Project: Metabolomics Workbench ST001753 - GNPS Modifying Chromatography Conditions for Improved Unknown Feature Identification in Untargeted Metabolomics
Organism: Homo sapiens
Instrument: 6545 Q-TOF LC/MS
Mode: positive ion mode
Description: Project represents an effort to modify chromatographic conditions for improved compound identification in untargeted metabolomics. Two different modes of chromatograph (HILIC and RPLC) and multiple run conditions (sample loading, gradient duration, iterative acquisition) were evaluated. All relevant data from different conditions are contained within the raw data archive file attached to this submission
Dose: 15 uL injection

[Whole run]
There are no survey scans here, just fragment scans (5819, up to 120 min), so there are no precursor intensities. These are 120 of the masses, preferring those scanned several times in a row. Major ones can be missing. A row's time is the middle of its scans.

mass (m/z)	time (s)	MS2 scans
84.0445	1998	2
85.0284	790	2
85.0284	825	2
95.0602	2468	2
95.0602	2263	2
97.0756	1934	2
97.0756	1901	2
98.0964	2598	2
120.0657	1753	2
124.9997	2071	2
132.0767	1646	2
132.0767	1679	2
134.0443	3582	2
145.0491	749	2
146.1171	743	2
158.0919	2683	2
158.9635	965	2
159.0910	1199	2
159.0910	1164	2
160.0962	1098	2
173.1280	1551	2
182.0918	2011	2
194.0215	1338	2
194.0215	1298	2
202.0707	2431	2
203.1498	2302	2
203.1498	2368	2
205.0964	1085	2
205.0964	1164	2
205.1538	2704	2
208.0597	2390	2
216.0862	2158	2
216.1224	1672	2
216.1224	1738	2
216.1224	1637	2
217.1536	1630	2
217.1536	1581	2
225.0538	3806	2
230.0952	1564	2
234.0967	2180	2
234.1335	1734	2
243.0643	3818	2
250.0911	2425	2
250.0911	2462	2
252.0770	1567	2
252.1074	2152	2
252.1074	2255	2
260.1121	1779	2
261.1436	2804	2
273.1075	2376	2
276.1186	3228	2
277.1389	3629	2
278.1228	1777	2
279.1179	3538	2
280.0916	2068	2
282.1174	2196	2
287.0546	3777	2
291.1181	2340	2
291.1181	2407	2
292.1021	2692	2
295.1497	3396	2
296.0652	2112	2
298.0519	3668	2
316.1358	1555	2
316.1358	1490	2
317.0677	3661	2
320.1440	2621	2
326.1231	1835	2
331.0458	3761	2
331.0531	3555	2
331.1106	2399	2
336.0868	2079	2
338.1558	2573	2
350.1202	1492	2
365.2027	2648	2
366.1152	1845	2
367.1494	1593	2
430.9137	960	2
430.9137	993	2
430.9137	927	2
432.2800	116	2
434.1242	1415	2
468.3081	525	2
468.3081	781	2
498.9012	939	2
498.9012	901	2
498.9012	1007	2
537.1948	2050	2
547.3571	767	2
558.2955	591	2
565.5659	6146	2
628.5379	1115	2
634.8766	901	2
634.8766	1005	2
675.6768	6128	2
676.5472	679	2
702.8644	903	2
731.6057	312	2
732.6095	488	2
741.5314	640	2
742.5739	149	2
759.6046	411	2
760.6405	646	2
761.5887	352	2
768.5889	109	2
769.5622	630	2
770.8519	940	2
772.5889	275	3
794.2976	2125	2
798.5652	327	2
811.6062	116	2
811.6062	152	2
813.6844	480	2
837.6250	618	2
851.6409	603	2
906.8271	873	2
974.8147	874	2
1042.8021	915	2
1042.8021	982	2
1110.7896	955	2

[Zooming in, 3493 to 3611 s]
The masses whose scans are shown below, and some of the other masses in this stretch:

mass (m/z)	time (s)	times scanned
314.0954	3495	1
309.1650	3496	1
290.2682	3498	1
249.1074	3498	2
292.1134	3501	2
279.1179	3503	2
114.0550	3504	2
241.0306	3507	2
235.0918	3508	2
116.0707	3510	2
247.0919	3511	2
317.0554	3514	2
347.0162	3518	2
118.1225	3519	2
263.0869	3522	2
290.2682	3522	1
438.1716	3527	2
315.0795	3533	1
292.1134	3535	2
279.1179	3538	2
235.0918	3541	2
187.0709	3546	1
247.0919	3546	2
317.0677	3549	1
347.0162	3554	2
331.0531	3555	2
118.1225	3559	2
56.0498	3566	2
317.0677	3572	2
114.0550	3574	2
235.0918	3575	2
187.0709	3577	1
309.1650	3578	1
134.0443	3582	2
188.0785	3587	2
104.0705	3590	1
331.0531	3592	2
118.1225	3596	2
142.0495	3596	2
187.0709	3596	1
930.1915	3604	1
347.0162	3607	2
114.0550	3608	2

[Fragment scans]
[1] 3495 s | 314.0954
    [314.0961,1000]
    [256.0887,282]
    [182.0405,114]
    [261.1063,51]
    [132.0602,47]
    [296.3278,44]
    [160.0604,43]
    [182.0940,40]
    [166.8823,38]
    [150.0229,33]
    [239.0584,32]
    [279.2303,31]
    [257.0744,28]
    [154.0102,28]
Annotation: C10H17N3NaO7+; most likely C10H17N3O7 as [M+Na]+. No structure assigned.
Annotated peaks: 160.0604 C6H10NO4+ | 182.0405 C3H8N3O6+ | 256.0887 C8H15N3NaO5+ (loss of C2H2O2) | 257.0744 C8H14N2NaO6+ (loss of C2H3NO) | 261.1063 C10H17N2O6+ (loss of NNaO) | 314.0961 C10H17N3NaO7+ precursor
Structure candidates for C10H17N3O7 [M+Na]+, most likely first: NC(=O)CN(CCN(CC(=O)O)CC(=O)O)CC(=O)O 0.24 | other 0.76

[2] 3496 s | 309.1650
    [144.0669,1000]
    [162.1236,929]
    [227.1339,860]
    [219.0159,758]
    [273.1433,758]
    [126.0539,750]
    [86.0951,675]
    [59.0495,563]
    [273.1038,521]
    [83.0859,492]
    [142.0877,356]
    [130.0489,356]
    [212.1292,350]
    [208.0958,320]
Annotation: Mass differences fit 2 H2O to 273.1433. Small ions: 83.0859 C6H11+, 59.0495 C3H7O+.

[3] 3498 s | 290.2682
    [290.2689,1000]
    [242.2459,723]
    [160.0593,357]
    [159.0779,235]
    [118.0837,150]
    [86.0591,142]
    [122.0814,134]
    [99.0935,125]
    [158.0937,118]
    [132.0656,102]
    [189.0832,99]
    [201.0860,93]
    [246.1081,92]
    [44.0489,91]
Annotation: Tentative composition C16H36NO3+.

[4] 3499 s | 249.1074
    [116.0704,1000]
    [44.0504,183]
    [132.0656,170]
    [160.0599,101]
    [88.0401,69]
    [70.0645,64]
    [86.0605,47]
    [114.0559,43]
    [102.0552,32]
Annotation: Tentatively 2-[2-[bis(carboxymethyl)amino]ethyl-methylamino]acetic acid, CN(CCN(CC(=O)O)CC(=O)O)CC(=O)O or a related isomer (C9H16N2O6, [M+H]+). Likely class: Carboxylic acids and derivatives.
Annotated peaks: 44.0504 C2H6N+ | 70.0645 C4H8N+ | 86.0605 C4H8NO+ | 88.0401 C3H6NO2+ | 114.0559 C5H8NO2+ | 116.0704 C5H10NO2+ | 132.0656 C5H10NO3+ | 160.0599 C6H10NO4+ (loss of C3H7NO2)
Structure candidates for C9H16N2O6 [M+H]+, most likely first: 2-[2-[bis(carboxymethyl)amino]ethyl-methylamino]acetic acid, CN(CCN(CC(=O)O)CC(=O)O)CC(=O)O 0.30 | CC(NCCN(CC(=O)O)CC(=O)O)C(=O)O (in silico) 0.06 | other 0.64

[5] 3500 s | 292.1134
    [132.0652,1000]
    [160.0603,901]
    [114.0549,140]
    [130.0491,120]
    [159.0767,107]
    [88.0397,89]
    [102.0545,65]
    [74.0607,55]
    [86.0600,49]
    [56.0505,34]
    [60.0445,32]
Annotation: [M+H]+ of C10H17N3O7; best candidate, uncertain: NC(=O)CN(CCN(CC(=O)O)CC(=O)O)CC(=O)O. Likely class: Carboxylic acids and derivatives.
Annotated peaks: 74.0607 C3H8NO+ | 86.0600 C4H8NO+ | 88.0397 C3H6NO2+ | 102.0545 C4H8NO2+ | 114.0549 C5H8NO2+ | 130.0491 C5H8NO3+ | 132.0652 C5H10NO3+ | 159.0767 C6H11N2O3+ | 160.0603 C6H10NO4+
Structure candidates for C10H17N3O7 [M+H]+, most likely first: NC(=O)CN(CCN(CC(=O)O)CC(=O)O)CC(=O)O 0.69 | other 0.31

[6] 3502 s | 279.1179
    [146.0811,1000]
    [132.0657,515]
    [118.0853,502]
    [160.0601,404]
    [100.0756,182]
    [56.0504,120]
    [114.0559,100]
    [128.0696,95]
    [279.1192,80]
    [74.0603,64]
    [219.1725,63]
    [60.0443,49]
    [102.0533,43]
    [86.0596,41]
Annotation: [M+H]+ of C10H18N2O7, probably Hydroxyethylethylenediaminetriacetic acid, O=C(O)CN(CCO)CCN(CC(=O)O)CC(=O)O. Likely class: Carboxylic acids and derivatives.
Annotated peaks: 56.0504 C3H6N+ | 60.0443 C2H6NO+ | 74.0603 C3H8NO+ | 86.0596 C4H8NO+ | 100.0756 C5H10NO+ | 114.0559 C5H8NO2+ | 118.0853 C5H12NO2+ | 128.0696 C6H10NO2+ | 132.0657 C5H10NO3+ (*CN(CCO)CC(=O)O) | 146.0811 C6H12NO3+ (*CCN(CCO)CC(=O)O) | 160.0601 C6H10NO4+ (*CCN(CC(=O)O)CC(=O)O) | 279.1192 C10H19N2O7+ precursor
Structure candidates for C10H18N2O7 [M+H]+, most likely first: Hydroxyethylethylenediaminetriacetic acid, O=C(O)CN(CCO)CCN(CC(=O)O)CC(=O)O 0.80 | other 0.20

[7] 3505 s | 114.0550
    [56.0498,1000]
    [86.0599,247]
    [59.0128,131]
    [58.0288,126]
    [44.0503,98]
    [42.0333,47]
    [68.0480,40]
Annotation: C5H8NO2+; most likely C5H7NO2 as [M+H]+. No structure assigned.
Annotated peaks: 42.0333 C2H4N+ (loss of C3H4O2) | 44.0503 C2H6N+ (loss of C3H2O2) | 56.0498 C3H6N+ (loss of C2H2O2) | 58.0288 C2H4NO+ (loss of C3H4O) | 59.0128 C2H3O2+ (loss of C3H5N) | 86.0599 C4H8NO+ (loss of CO)
Structure candidates for C5H7NO2 [M+H]+, most likely first: N-Methylsuccinimide, CN1C(=O)CCC1=O 0.18 | 2-ethylidene-1,3-oxazolidin-4-one, CC=C1NC(=O)CO1 0.03 | other 0.79

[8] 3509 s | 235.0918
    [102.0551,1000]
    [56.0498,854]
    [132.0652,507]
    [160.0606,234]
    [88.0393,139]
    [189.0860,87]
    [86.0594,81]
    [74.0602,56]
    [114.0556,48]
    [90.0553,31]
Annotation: Tentatively Ethylenediaminetriacetic acid, O=C(O)CNCCN(CC(=O)O)CC(=O)O or a related isomer (C8H14N2O6, [M+H]+). Likely class: Carboxylic acids and derivatives.
Annotated peaks: 56.0498 C3H6N+ | 74.0602 C3H8NO+ | 86.0594 C4H8NO+ | 88.0393 C3H6NO2+ | 102.0551 C4H8NO2+ | 114.0556 C5H8NO2+ | 132.0652 C5H10NO3+ | 160.0606 C6H10NO4+ (loss of C2H5NO2) | 189.0860 C7H13N2O4+ (loss of CH2O2)
Structure candidates for C8H14N2O6 [M+H]+, most likely first: Ethylenediaminetriacetic acid, O=C(O)CNCCN(CC(=O)O)CC(=O)O 0.40 | other 0.60

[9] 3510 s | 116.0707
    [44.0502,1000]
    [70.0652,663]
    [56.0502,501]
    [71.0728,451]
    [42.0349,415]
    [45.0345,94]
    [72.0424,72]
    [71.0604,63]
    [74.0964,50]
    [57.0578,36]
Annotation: Level 3: related to the [M+H]+ ion of Dimethylglycine, CN(C)CC(=O)O, with +C (+12.0000 Da). That gives C5H9NO2 ([M+H]+). The formula is firmer than the structure.
Annotated peaks: 42.0349 C2H4N+ (loss of C3H6O2) | 44.0502 C2H6N+ (loss of C3H4O2) | 56.0502 C3H6N+ (loss of C2H4O2) | 70.0652 C4H8N+ (loss of CH2O2)

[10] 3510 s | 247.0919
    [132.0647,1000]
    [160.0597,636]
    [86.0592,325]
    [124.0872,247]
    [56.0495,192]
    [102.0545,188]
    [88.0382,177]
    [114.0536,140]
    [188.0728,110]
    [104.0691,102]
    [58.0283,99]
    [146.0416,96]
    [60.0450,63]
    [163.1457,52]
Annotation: C9H15N2O6+; most likely C9H14N2O6 as [M+H]+. No structure assigned. Likely class: Carboxylic acids and derivatives.
Annotated peaks: 56.0495 C3H6N+ | 58.0283 C2H4NO+ | 60.0450 C2H6NO+ | 86.0592 C4H8NO+ | 88.0382 C3H6NO2+ | 102.0545 C4H8NO2+ | 132.0647 C5H10NO3+ | 160.0597 C6H10NO4+ (loss of C3H5NO2)
Structure candidates, most likely first: O=C(O)CN(CO)CCN(CC(=O)O)CC(=O)O as [M+H-H2O]+ 0.17 | O=C(O)CN(CCN1COC(=O)C1)CC(=O)O as [M+H]+ (in silico) 0.11 | C=[N+](CCN(CC(=O)O)CC(=O)O)CC(=O)O as [M]+ 0.04 | other 0.68

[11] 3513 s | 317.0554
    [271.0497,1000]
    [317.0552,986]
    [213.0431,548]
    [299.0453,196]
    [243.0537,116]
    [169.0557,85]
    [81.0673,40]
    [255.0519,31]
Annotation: Mass differences fit H2O to 299.0453, CH2O2 to 271.0497. Formula candidates: C10H13N4O6S+, score 0.18.

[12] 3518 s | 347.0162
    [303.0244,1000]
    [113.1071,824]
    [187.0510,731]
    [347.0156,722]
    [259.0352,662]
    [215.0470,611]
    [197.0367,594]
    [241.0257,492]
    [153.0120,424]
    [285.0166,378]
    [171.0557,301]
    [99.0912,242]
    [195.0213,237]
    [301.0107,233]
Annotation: Mass differences fit CH2O2 to 301.0107. Small ions: 113.1071 C6H13N2+, 99.0912 C5H11N2+.

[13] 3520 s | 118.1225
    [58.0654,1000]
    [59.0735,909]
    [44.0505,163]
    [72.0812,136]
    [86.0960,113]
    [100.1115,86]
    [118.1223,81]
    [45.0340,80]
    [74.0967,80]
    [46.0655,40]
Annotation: [M+H]+ of C6H15NO, probably N,N-Diethylethanolamine, CCN(CC)CCO. Likely class: Organonitrogen compounds.
Annotated peaks: 44.0505 C2H6N+ (loss of C4H10O) | 45.0340 C2H5O+ (loss of C4H11N) | 46.0655 C2H8N+ (loss of C4H8O) | 58.0654 C3H8N+ (loss of C3H8O) | 72.0812 C4H10N+ (loss of C2H6O) | 74.0967 C4H12N+ (loss of C2H4O) | 86.0960 C5H12N+ (loss of CH4O) | 100.1115 C6H14N+ (loss of H2O) | 118.1223 C6H16NO+ precursor
Structure candidates for C6H15NO [M+H]+, most likely first: N,N-Diethylethanolamine, CCN(CC)CCO 0.80 | other 0.20

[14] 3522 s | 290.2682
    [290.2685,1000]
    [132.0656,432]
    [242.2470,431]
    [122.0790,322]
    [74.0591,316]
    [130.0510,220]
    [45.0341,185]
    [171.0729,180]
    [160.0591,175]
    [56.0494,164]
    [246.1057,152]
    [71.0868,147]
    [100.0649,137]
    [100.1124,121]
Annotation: Tentative composition C16H36NO3+.

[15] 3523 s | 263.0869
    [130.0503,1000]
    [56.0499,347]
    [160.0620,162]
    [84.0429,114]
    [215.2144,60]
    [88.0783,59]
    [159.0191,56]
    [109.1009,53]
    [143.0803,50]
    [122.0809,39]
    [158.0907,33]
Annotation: C9H15N2O7+; most likely C9H14N2O7 as [M+H]+. No structure assigned.
Annotated peaks: 56.0499 C3H6N+ | 109.1009 C8H13+ | 130.0503 C5H8NO3+ | 143.0803 C6H11N2O2+
Structure candidates for C9H14N2O7 [M+H]+, most likely first: O=CN(CCN(CC(=O)O)CC(=O)O)CC(=O)O (in silico) 0.16 | other 0.84

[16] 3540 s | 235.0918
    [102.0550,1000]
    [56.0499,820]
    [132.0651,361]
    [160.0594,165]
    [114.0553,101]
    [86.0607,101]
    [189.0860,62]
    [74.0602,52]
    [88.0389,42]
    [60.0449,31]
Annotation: [M+H]+ of C8H14N2O6, probably Ethylenediaminetriacetic acid, O=C(O)CNCCN(CC(=O)O)CC(=O)O. Likely class: Carboxylic acids and derivatives.
Annotated peaks: 56.0499 C3H6N+ | 74.0602 C3H8NO+ | 86.0607 C4H8NO+ | 88.0389 C3H6NO2+ | 102.0550 C4H8NO2+ (*CCNCC(=O)O) | 114.0553 C5H8NO2+ | 132.0651 C5H10NO3+ | 160.0594 C6H10NO4+ (*CCN(CC(=O)O)CC(=O)O) | 189.0860 C7H13N2O4+ (loss of CH2O2)
Structure candidates for C8H14N2O6 [M+H]+, most likely first: Ethylenediaminetriacetic acid, O=C(O)CNCCN(CC(=O)O)CC(=O)O 0.70 | other 0.30

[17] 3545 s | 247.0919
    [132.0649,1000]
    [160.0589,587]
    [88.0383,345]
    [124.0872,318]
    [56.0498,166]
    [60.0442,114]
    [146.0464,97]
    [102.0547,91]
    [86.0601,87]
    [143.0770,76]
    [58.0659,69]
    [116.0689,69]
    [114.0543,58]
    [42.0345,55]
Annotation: C9H15N2O6+; most likely C9H14N2O6 as [M+H]+. No structure assigned.
Annotated peaks: 42.0345 C2H4N+ | 56.0498 C3H6N+ | 58.0659 C3H8N+ | 60.0442 C2H6NO+ | 86.0601 C4H8NO+ | 88.0383 C3H6NO2+ | 102.0547 C4H8NO2+ | 114.0543 C5H8NO2+ | 132.0649 C5H10NO3+
Structure candidates, most likely first: O=C(O)CN(CO)CCN(CC(=O)O)CC(=O)O as [M+H-H2O]+ 0.17 | O=C(O)CN(CCN1COC(=O)C1)CC(=O)O as [M+H]+ (in silico) 0.11 | C=[N+](CCN(CC(=O)O)CC(=O)O)CC(=O)O as [M]+ 0.04 | other 0.68

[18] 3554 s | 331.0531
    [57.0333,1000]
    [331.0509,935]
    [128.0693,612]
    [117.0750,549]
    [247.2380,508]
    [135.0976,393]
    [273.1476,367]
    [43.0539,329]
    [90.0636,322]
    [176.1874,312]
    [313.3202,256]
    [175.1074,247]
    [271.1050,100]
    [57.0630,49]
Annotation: Small ions: 57.0333 C3H5O+, 43.0539 C3H7+.

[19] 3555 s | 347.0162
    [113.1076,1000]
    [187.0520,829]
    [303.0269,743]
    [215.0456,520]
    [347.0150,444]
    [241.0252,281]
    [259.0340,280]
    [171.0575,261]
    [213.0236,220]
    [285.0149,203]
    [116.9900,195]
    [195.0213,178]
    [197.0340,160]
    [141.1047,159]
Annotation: Tentative composition C12H7ClF3N4O3+. This scan alone may not settle the call.

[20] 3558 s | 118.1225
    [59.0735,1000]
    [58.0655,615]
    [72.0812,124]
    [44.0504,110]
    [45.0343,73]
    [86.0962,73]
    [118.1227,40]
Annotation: [M+H]+ of C6H15NO, probably N,N-Diethylethanolamine, CCN(CC)CCO.
Annotated peaks: 44.0504 C2H6N+ (loss of C4H10O) | 45.0343 C2H5O+ (loss of C4H11N) | 58.0655 C3H8N+ (loss of C3H8O) | 72.0812 C4H10N+ (loss of C2H6O) | 86.0962 C5H12N+ (loss of CH4O) | 118.1227 C6H16NO+ precursor
Structure candidates for C6H15NO [M+H]+, most likely first: N,N-Diethylethanolamine, CCN(CC)CCO 0.79 | other 0.21

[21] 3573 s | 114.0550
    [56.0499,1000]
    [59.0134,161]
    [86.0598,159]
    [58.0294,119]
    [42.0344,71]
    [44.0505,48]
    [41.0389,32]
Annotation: C5H8NO2+; most likely C5H7NO2 as [M+H]+. No structure assigned.
Annotated peaks: 42.0344 C2H4N+ (loss of C3H4O2) | 44.0505 C2H6N+ (loss of C3H2O2) | 56.0499 C3H6N+ (loss of C2H2O2) | 58.0294 C2H4NO+ (loss of C3H4O) | 59.0134 C2H3O2+ (loss of C3H5N) | 86.0598 C4H8NO+ (loss of CO)
Structure candidates for C5H7NO2 [M+H]+, most likely first: N-Methylsuccinimide, CN1C(=O)CCC1=O 0.18 | 2-ethylidene-1,3-oxazolidin-4-one, CC=C1NC(=O)CO1 0.03 | other 0.79

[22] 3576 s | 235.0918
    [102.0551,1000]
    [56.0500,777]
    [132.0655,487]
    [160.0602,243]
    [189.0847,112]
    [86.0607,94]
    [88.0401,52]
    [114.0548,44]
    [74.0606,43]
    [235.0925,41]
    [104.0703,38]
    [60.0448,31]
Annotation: [M+H]+ of C8H14N2O6, probably Ethylenediaminetriacetic acid, O=C(O)CNCCN(CC(=O)O)CC(=O)O.
Annotated peaks: 56.0500 C3H6N+ | 74.0606 C3H8NO+ | 86.0607 C4H8NO+ | 88.0401 C3H6NO2+ | 102.0551 C4H8NO2+ (*CCNCC(=O)O) | 114.0548 C5H8NO2+ | 132.0655 C5H10NO3+ | 160.0602 C6H10NO4+ (*CCN(CC(=O)O)CC(=O)O) | 235.0925 C8H15N2O6+ precursor
Structure candidates for C8H14N2O6 [M+H]+, most likely first: Ethylenediaminetriacetic acid, O=C(O)CNCCN(CC(=O)O)CC(=O)O 0.70 | other 0.30

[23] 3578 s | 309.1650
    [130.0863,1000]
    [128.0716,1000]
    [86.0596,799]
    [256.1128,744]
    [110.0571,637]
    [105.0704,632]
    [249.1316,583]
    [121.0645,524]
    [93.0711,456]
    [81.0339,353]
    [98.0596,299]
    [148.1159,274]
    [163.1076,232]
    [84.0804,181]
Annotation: Tentatively fructosyl-lysine, NC(CCCCNCC(=O)C(O)C(O)C(O)CO)C(=O)O or a related isomer (C12H24N2O7, [M+H]+).
Annotated peaks: 81.0339 C5H5O+ | 84.0804 C5H10N+ | 86.0596 C4H8NO+ | 98.0596 C5H8NO+ | 105.0704 C8H9+ | 121.0645 C8H9O+ | 128.0716 C6H10NO2+ | 130.0863 C6H12NO2+ | 163.1076 C6H15N2O3+ | 249.1316 C11H21O6+ (loss of CH4N2O)
Structure candidates for C12H24N2O7 [M+H]+, most likely first: fructosyl-lysine, NC(CCCCNCC(=O)C(O)C(O)C(O)CO)C(=O)O 0.44 | other 0.56

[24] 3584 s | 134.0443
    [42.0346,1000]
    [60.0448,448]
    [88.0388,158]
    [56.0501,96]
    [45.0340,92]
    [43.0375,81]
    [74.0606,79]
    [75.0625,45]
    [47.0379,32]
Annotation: [M+H]+ of C4H7NO4, probably Iminodiacetic acid, O=C(O)CNCC(=O)O. Likely class: Carboxylic acids and derivatives.
Annotated peaks: 42.0346 C2H4N+ (loss of C2H4O4) | 45.0340 C2H5O+ (loss of C2H3NO3) | 56.0501 C3H6N+ (loss of CH2O4) | 60.0448 C2H6NO+ (loss of C2H2O3) | 88.0388 C3H6NO2+ (loss of CH2O2)
Structure candidates for C4H7NO4 [M+H]+, most likely first: Iminodiacetic acid, O=C(O)CNCC(=O)O 0.75 | other 0.25

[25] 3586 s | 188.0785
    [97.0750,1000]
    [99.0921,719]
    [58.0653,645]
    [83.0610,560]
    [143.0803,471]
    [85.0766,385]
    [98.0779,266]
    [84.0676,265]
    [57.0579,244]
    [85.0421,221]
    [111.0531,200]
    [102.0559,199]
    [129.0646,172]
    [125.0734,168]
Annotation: Small ions: 85.0766 C4H9N2+, 83.0610 C4H7N2+, 58.0653 C3H8N+.

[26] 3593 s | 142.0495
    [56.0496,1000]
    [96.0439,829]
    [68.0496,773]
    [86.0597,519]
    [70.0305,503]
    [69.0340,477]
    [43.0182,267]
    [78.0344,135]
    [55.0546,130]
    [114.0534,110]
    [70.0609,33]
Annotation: The ion is C6H8NO3+.
Annotated peaks: 43.0182 C2H3O+ (loss of C4H5NO2) | 55.0546 C4H7+ (loss of C2HNO3) | 56.0496 C3H6N+ (loss of C3H2O3) | 68.0496 C4H6N+ (loss of C2H2O3) | 69.0340 C4H5O+ (loss of C2H3NO2) | 78.0344 C5H4N+ (loss of CH2O2 + H2O) | 86.0597 C4H8NO+ (loss of C2O2) | 96.0439 C5H6NO+ (loss of CH2O2)
Structure candidates for C6H7NO3 [M+H]+, most likely first: 3-amino-5-hydroxy-7-oxabicyclo[4.1.0]hept-3-en-2-one, NC1=CC(O)C2OC2C1=O 0.48 | 2-Aminomuconic semialdehyde, NC(=CC=CC=O)C(=O)O 0.04 | 3,5-dihydroxy-2-methyl-1H-pyridin-4-one, Cc1[nH]cc(O)c(=O)c1O 0.04 | 5-amino-3-hydroxy-7-oxabicyclo[4.1.0]hept-3-en-2-one, NC1C=C(O)C(=O)C2OC12 0.04 | other 0.40

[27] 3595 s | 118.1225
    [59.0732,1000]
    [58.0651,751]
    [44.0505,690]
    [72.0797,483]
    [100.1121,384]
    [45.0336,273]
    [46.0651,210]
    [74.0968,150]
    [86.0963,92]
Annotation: [M+H]+ of C6H15NO, probably N,N-Diethylethanolamine, CCN(CC)CCO. Likely class: Organonitrogen compounds.
Annotated peaks: 44.0505 C2H6N+ (loss of C4H10O) | 45.0336 C2H5O+ (loss of C4H11N) | 46.0651 C2H8N+ (loss of C4H8O) | 58.0651 C3H8N+ (loss of C3H8O) | 72.0797 C4H10N+ (loss of C2H6O) | 74.0968 C4H12N+ (loss of C2H4O) | 86.0963 C5H12N+ (loss of CH4O) | 100.1121 C6H14N+ (loss of H2O)
Structure candidates for C6H15NO [M+H]+, most likely first: N,N-Diethylethanolamine, CCN(CC)CCO 0.80 | other 0.20

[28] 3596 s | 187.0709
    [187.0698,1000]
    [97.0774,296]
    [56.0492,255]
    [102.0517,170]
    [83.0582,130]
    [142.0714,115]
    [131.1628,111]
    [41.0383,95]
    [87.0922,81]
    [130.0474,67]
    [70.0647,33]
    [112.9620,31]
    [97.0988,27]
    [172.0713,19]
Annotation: Tentative composition C7H11N2O4+. This scan alone may not settle the call.

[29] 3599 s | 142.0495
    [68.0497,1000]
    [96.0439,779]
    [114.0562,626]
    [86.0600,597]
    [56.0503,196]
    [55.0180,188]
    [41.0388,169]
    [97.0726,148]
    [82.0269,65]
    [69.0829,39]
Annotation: C6H8NO3+; most likely C6H7NO3 as [M+H]+. No structure assigned.
Annotated peaks: 41.0388 C3H5+ | 55.0180 C3H3O+ (loss of C3H5NO2) | 56.0503 C3H6N+ (loss of C3H2O3) | 68.0497 C4H6N+ (loss of C2H2O3) | 86.0600 C4H8NO+ (loss of C2O2) | 96.0439 C5H6NO+ (loss of CH2O2)

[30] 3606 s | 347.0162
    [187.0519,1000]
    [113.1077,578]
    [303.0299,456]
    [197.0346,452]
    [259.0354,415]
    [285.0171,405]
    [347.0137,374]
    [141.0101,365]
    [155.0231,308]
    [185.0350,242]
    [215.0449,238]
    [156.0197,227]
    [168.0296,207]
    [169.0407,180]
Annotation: Small ions: 113.1077 C6H13N2+.

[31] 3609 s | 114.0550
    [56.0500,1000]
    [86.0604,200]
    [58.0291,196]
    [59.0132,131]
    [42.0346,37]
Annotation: C5H8NO2+; most likely C5H7NO2 as [M+H]+. No structure assigned.
Annotated peaks: 56.0500 C3H6N+ (loss of C2H2O2) | 58.0291 C2H4NO+ (loss of C3H4O) | 59.0132 C2H3O2+ (loss of C3H5N) | 86.0604 C4H8NO+ (loss of CO)
Structure candidates for C5H7NO2 [M+H]+, most likely first: N-Methylsuccinimide, CN1C(=O)CCC1=O 0.18 | 2-ethylidene-1,3-oxazolidin-4-one, CC=C1NC(=O)CO1 0.03 | other 0.79

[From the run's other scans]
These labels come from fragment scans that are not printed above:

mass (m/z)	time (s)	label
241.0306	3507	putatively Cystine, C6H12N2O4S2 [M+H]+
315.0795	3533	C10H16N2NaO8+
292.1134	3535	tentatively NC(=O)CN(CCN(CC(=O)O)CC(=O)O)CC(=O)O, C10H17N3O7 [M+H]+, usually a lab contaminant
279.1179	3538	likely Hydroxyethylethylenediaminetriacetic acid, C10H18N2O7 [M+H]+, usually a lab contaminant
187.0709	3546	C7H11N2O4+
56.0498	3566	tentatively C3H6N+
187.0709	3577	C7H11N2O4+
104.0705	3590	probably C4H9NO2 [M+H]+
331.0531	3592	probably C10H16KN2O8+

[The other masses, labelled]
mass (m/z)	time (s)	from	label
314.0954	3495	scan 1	probably C10H17N3O7 [M+Na]+
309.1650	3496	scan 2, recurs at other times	not assigned (perhaps background, or a peak's tail)
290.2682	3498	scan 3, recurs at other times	tentatively C16H36NO3+ (perhaps background, or a peak's tail)
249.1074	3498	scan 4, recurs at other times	tentatively 2-[2-[bis(carboxymethyl)amino]ethyl-methylamino]acetic acid or an isomer, C9H16N2O6 [M+H]+, usually a lab contaminant (perhaps background, or a peak's tail)
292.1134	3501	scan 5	tentatively NC(=O)CN(CCN(CC(=O)O)CC(=O)O)CC(=O)O, C10H17N3O7 [M+H]+, usually a lab contaminant
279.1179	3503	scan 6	likely Hydroxyethylethylenediaminetriacetic acid, C10H18N2O7 [M+H]+, usually a lab contaminant
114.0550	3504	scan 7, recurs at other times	probably C5H7NO2 [M+H]+ (perhaps background, or a peak's tail)
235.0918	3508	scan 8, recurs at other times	tentatively Ethylenediaminetriacetic acid or an isomer, C8H14N2O6 [M+H]+ (perhaps background, or a peak's tail)
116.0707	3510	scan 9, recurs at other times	probably C5H9NO2 [M+H]+ (perhaps background, or a peak's tail)
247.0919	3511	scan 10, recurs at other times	probably C9H14N2O6 [M+H]+ (perhaps background, or a peak's tail)
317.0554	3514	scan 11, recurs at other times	not assigned (perhaps background, or a peak's tail)
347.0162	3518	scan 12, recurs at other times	not assigned (perhaps background, or a peak's tail)
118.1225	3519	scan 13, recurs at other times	likely N,N-Diethylethanolamine, C6H15NO [M+H]+, usually a lab contaminant (perhaps background, or a peak's tail)
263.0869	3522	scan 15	probably C9H14N2O7 [M+H]+
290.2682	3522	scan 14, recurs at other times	tentatively C16H36NO3+ (perhaps background, or a peak's tail)
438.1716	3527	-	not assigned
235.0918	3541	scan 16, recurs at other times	likely Ethylenediaminetriacetic acid, C8H14N2O6 [M+H]+ (perhaps background, or a peak's tail)
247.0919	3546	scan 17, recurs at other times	probably C9H14N2O6 [M+H]+ (perhaps background, or a peak's tail)
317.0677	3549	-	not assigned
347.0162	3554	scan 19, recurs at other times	tentatively C12H7ClF3N4O3+ (perhaps background, or a peak's tail)
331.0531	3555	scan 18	not assigned
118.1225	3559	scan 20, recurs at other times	likely N,N-Diethylethanolamine, C6H15NO [M+H]+, usually a lab contaminant (perhaps background, or a peak's tail)
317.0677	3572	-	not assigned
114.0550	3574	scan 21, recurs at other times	probably C5H7NO2 [M+H]+ (perhaps background, or a peak's tail)
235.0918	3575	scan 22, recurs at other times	likely Ethylenediaminetriacetic acid, C8H14N2O6 [M+H]+ (perhaps background, or a peak's tail)
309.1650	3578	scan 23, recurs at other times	tentatively fructosyl-lysine or an isomer, C12H24N2O7 [M+H]+ (perhaps background, or a peak's tail)
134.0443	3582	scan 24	likely Iminodiacetic acid, C4H7NO4 [M+H]+
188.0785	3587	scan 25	not assigned
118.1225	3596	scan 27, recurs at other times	likely N,N-Diethylethanolamine, C6H15NO [M+H]+, usually a lab contaminant (perhaps background, or a peak's tail)
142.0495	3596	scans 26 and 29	probably C6H7NO3 [M+H]+
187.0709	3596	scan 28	tentatively C7H11N2O4+
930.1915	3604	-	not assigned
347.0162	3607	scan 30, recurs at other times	not assigned (perhaps background, or a peak's tail)
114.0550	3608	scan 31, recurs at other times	probably C5H7NO2 [M+H]+ (perhaps background, or a peak's tail)